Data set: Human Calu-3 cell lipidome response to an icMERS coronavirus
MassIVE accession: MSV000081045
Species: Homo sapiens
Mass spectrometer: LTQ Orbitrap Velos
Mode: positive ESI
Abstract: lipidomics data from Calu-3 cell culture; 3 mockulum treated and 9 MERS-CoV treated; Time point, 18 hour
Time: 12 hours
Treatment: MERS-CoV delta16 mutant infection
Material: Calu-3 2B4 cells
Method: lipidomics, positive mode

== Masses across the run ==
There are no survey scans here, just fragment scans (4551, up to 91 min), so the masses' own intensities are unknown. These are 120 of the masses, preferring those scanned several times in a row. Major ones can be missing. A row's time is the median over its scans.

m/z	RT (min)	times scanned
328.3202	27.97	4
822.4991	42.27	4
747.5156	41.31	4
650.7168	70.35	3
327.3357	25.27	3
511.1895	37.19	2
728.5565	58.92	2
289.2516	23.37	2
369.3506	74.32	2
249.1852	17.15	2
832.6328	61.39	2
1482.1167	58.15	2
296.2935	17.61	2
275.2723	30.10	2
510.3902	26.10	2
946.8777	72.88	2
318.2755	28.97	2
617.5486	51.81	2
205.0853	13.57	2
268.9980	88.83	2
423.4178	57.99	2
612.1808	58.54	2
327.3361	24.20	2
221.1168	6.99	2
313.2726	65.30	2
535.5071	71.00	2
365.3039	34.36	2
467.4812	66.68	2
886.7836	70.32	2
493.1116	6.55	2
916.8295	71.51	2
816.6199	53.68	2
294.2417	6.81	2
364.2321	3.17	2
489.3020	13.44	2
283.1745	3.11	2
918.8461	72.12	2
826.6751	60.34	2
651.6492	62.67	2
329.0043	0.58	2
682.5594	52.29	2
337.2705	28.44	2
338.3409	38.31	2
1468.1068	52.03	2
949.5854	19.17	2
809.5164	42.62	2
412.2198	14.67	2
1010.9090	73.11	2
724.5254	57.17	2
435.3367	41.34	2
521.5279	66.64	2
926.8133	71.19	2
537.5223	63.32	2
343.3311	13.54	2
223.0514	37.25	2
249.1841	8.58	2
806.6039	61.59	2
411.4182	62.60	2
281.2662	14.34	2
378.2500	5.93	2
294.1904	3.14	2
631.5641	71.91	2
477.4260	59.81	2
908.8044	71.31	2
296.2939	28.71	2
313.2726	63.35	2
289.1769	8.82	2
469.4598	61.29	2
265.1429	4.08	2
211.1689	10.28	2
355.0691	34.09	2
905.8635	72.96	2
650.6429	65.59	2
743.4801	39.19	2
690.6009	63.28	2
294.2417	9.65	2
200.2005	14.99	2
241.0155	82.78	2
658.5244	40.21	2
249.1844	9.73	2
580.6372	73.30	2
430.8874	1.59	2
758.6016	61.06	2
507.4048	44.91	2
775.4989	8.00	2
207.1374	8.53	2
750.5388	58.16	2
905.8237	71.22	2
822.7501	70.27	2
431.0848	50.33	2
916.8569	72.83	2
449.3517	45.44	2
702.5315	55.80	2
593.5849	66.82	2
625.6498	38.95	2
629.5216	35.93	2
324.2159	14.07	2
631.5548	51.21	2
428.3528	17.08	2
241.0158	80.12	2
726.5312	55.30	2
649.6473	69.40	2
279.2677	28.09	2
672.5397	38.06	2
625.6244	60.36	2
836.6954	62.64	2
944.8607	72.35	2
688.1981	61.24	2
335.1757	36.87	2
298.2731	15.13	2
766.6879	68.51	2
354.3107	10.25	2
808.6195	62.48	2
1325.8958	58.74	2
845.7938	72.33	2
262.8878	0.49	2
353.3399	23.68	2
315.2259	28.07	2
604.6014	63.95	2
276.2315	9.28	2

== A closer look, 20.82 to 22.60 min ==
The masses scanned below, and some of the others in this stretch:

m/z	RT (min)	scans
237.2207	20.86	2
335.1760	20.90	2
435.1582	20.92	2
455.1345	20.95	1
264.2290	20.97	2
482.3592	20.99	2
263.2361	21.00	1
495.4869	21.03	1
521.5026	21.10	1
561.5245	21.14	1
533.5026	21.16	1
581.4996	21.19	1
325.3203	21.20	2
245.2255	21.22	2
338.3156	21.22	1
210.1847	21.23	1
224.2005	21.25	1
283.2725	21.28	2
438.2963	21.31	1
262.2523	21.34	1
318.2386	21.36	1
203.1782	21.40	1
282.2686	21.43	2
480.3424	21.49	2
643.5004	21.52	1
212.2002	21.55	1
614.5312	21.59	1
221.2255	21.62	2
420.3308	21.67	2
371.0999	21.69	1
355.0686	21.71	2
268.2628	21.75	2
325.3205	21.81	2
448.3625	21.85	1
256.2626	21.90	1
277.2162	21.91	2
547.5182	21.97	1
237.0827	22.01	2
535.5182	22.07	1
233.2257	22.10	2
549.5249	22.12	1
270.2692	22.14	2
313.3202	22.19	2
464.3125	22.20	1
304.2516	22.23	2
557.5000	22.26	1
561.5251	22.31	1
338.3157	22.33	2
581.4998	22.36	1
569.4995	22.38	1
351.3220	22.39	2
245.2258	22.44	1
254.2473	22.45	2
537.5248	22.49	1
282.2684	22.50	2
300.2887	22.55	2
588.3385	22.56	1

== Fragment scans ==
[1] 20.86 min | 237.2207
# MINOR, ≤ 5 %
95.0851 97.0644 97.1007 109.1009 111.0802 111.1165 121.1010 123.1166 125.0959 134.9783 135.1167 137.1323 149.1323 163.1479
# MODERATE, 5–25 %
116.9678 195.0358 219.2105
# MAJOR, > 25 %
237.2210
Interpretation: Neutral losses: H2O to 219.2105. Fragments: 219.2105 C16H27+, 149.1323 C11H17+, 135.1167 C10H15+. The ion is C16H29O+. Estimated probability 0.99.

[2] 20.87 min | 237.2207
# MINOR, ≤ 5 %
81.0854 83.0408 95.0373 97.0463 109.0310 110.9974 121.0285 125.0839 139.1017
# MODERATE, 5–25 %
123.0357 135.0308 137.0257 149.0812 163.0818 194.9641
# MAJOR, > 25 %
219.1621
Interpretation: The ion is C16H29O+. A better scan would help confirm this. Some main peaks are unassigned, so the spectrum may be mixed.

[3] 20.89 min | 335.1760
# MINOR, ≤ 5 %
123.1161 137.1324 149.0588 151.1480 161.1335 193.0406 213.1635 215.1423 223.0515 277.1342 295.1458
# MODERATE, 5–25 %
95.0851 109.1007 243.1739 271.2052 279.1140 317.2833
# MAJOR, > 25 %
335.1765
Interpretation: Neutral losses: C4H8 to 279.1140. Low-mass fragments fit 151.1480 C11H19+, 137.1324 C10H17+, 123.1161 C9H15+, 109.1007 C8H13+, 95.0851 C7H11+. Candidate ion formulas, none certain: C20H28ClO2+, score 0.30. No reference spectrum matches.

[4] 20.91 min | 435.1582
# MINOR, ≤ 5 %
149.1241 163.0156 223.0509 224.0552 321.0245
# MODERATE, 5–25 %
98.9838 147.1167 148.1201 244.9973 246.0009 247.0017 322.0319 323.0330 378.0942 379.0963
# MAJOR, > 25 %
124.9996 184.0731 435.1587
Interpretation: Neutral losses: C4H8 to 379.0963. Low-mass fragments fit 147.1167 C11H15+. No confident formula. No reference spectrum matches.

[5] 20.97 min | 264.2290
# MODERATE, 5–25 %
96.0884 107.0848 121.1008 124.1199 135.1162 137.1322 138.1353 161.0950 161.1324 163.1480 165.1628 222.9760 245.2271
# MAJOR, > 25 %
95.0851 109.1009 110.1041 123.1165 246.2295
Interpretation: No confident formula. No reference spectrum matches.

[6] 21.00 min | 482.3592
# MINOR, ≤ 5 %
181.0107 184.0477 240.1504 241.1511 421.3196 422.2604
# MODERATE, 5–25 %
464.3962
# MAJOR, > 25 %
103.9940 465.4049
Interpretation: The ion is C24H53NO6P+. A better scan would help confirm this.

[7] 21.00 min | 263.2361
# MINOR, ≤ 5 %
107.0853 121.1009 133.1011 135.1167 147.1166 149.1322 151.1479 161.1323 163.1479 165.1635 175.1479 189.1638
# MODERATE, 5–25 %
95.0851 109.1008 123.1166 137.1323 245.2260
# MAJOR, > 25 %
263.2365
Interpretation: Neutral losses: H2O to 245.2260. The ion is C18H31O+. Estimated probability 1.00.

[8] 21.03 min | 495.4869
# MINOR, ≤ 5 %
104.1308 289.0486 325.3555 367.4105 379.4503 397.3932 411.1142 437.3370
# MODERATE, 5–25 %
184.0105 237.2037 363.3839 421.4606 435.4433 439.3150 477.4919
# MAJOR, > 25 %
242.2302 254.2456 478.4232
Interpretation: Tentative composition C31H63N2O2+. A better scan would help confirm this.

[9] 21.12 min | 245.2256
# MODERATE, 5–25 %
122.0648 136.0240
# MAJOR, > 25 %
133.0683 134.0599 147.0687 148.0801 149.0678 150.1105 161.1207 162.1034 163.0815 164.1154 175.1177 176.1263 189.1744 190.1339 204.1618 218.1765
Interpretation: No confident formula. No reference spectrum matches.

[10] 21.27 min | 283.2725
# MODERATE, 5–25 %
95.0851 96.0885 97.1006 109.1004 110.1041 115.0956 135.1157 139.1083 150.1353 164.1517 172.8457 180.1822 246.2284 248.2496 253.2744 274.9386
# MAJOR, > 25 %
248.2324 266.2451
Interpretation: Low-mass fragments fit 109.1004 C8H13+, 97.1006 C7H13+, 95.0851 C7H11+. No confident formula. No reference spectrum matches.

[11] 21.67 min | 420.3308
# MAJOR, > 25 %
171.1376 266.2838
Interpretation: Tentative composition C22H46NO6+. Estimated probability 0.65.

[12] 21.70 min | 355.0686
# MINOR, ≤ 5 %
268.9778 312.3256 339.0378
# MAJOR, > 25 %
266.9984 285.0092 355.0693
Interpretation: Reads as siloxane background ion. Estimated probability 0.95.

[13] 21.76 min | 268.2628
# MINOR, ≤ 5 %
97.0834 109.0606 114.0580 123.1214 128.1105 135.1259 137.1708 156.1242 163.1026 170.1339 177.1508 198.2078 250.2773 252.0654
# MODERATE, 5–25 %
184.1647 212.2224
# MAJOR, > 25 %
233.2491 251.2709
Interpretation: The ion is C17H34NO+. A better scan would help confirm this. Some main peaks are unassigned, so the spectrum may be mixed.

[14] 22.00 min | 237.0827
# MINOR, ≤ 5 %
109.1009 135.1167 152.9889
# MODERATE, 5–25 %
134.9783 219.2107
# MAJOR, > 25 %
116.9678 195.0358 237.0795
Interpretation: Reads as inorganic or metal-containing ion. Estimated probability 0.93.

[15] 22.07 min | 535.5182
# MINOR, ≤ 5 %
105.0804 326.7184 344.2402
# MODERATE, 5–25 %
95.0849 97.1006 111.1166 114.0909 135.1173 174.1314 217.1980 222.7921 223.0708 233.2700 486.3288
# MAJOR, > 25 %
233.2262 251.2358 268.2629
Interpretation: Tentative composition C34H67N2O2+. Estimated probability 0.81.

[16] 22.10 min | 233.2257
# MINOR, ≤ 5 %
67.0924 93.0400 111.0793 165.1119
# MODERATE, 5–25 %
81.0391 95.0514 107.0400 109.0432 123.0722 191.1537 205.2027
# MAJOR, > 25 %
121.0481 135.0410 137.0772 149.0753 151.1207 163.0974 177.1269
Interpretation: The ion is C17H29+. A better scan would help confirm this. Some main peaks are unassigned, so the spectrum may be mixed.

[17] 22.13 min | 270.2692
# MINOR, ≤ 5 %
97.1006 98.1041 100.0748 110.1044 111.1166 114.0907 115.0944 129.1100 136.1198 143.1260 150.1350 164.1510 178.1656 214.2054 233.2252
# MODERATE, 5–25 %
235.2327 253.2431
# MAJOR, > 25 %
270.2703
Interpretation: Neutral losses: NH3 to 253.2431, H2O + NH3 to 235.2327. No confident formula. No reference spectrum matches.

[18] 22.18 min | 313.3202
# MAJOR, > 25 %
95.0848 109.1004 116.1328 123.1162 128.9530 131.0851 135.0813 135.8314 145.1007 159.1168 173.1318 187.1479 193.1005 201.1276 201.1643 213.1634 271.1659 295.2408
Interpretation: Tentative composition C19H41N2O+. A better scan would help confirm this.

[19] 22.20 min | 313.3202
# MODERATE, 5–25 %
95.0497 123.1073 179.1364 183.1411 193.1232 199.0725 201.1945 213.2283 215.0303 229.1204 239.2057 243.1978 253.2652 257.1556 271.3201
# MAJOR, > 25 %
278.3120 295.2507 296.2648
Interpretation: The ion is C19H41N2O+. A better scan would help confirm this. Some main peaks are unassigned, so the spectrum may be mixed.

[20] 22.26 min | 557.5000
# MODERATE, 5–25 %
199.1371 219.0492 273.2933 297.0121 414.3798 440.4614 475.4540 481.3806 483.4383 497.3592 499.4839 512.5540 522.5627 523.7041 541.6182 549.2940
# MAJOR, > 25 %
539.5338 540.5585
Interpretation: Tentative composition C34H66N2NaO2+. This ion alone may not settle the call. Some main peaks are unassigned, so the spectrum may be mixed.

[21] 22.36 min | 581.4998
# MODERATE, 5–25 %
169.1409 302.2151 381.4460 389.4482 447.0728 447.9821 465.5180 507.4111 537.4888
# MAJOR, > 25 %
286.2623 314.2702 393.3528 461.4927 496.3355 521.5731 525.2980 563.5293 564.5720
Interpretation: Tentative composition C36H66N2NaO2+. This ion alone may not settle the call.

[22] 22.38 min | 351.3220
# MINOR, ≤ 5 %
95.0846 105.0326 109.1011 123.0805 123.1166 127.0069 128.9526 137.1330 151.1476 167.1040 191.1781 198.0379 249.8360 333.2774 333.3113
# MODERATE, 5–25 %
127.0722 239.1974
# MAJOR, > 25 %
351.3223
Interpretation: C19H39N6+; most likely C19H38N6 as [M+H]+. No structure assigned. A better scan would help confirm this. Estimated probability 0.74.
Candidates for C19H38N6 [M+H]+, with the chance of each:
CC(C)(C)CC(C)(C)Nc1nc(N)nc(NC(C)(C)CC(C)(C)C)n1 (in silico) 13%
something else 87%

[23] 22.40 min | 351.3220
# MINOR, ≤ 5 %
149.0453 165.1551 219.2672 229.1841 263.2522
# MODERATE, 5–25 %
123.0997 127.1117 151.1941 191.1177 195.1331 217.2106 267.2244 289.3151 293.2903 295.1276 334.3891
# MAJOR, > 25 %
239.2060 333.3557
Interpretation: Tentative composition C19H39N6+. A better scan would help confirm this.

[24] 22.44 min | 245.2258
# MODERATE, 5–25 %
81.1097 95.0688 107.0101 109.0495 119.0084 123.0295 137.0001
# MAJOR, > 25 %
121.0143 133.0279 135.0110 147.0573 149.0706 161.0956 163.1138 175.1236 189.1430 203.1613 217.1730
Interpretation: Tentative composition C18H29+. This ion alone may not settle the call. Some main peaks are unassigned, so the spectrum may be mixed.

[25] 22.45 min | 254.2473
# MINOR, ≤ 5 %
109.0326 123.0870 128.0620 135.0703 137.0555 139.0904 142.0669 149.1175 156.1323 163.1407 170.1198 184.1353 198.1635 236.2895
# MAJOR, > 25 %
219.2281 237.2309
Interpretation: The ion is C16H32NO+. A better scan would help confirm this. Some main peaks are unassigned, so the spectrum may be mixed.

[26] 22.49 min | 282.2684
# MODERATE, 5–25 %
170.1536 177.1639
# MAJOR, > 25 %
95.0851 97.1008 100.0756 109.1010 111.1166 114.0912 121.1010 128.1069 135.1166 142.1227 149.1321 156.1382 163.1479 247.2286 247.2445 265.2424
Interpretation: Neutral losses: NH3 to 265.2424. No confident formula. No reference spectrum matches.

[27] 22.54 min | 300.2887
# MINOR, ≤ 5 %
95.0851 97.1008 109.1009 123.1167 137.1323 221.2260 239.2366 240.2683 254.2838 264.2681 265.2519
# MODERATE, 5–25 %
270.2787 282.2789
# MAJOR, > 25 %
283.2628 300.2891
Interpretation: Neutral losses: NH3 to 283.2628, H2O to 282.2789, CH2O to 270.2787. Likely Palmitoylethanolamide, CCCCCCCCCCCCCCCC(=O)NCCO or a close isomer (C18H37NO2, [M+H]+). Estimated probability 0.72.

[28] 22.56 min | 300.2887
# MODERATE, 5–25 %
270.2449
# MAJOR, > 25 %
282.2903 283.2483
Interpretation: The ion is C18H38NO2+.

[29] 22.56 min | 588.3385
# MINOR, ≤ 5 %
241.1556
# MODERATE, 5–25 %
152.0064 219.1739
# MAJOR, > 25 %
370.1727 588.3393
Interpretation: Peaks explained: 370.1727 C18H25N3NaO4+, 241.1556 C15H22NaO+, 219.1739 C15H23O+, 152.0064 C3H3N3NaO3+. [M+Na]+ of C33H47N3O5, probably CC(C)(C)c1cc(Cn2c(=O)[nH]c(=O)n(Cc3cc(C(C)(C)C)c(O)c(C(C)(C)C)c3)c2=O)cc(C(C)(C)C)c1O. Estimated probability 0.75. Likely class: Benzene and substituted derivatives.
Candidates for C33H47N3O5 [M+Na]+, with the chance of each:
CC(C)(C)c1cc(Cn2c(=O)[nH]c(=O)n(Cc3cc(C(C)(C)C)c(O)c(C(C)(C)C)c3)c2=O)cc(C(C)(C)C)c1O 75%
something else 25%

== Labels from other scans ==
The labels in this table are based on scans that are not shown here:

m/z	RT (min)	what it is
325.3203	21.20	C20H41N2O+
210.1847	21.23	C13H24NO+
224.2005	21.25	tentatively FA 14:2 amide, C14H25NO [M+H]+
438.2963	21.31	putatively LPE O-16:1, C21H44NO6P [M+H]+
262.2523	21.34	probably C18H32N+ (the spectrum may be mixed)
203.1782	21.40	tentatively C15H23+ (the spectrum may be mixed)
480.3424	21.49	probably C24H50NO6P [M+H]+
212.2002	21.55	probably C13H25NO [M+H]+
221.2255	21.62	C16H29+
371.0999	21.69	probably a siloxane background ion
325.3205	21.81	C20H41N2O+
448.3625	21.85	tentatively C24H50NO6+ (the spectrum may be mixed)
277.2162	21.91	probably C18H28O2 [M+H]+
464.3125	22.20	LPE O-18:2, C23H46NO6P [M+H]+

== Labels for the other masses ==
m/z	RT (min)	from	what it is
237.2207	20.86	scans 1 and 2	C16H29O+
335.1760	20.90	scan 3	no label
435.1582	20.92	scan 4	no label
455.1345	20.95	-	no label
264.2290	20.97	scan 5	no label
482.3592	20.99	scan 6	probably C24H53NO6P+
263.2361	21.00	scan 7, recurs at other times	C18H31O+ (perhaps background, or a peak's tail)
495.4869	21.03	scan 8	tentatively C31H63N2O2+
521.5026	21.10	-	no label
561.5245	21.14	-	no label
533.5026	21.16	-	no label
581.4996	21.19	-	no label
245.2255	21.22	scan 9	no label
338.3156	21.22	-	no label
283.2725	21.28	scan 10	no label
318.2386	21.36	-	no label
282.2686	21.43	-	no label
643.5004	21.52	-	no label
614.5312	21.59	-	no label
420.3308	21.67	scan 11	tentatively C22H46NO6+
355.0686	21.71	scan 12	probably a siloxane background ion
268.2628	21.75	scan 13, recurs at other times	probably C17H34NO+ (the spectrum may be mixed) (perhaps background, or a peak's tail)
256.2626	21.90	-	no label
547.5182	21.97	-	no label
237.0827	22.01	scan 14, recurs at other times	probably an inorganic or metal-containing ion (perhaps background, or a peak's tail)
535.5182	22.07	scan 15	tentatively C34H67N2O2+
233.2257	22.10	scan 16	probably C17H29+ (the spectrum may be mixed)
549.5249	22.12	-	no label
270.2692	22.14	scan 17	no label
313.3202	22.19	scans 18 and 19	tentatively C19H41N2O+
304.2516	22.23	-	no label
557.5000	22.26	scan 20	tentatively C34H66N2NaO2+ (the spectrum may be mixed)
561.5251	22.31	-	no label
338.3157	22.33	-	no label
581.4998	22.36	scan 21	tentatively C36H66N2NaO2+
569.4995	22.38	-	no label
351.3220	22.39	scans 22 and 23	probably C19H38N6 [M+H]+
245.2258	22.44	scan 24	tentatively C18H29+ (the spectrum may be mixed)
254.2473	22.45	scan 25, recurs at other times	probably C16H32NO+ (the spectrum may be mixed) (perhaps background, or a peak's tail)
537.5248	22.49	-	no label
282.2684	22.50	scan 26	no label
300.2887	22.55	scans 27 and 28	likely Palmitoylethanolamide or an isomer, C18H37NO2 [M+H]+
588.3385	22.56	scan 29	likely CC(C)(C)c1cc(Cn2c(=O)[nH]c(=O)n(Cc3cc(C(C)(C)C)c(O)c(C(C)(C)C)c3)c2=O)cc(C(C)(C)C)c1O, C33H47N3O5 [M+Na]+, usually a lab contaminant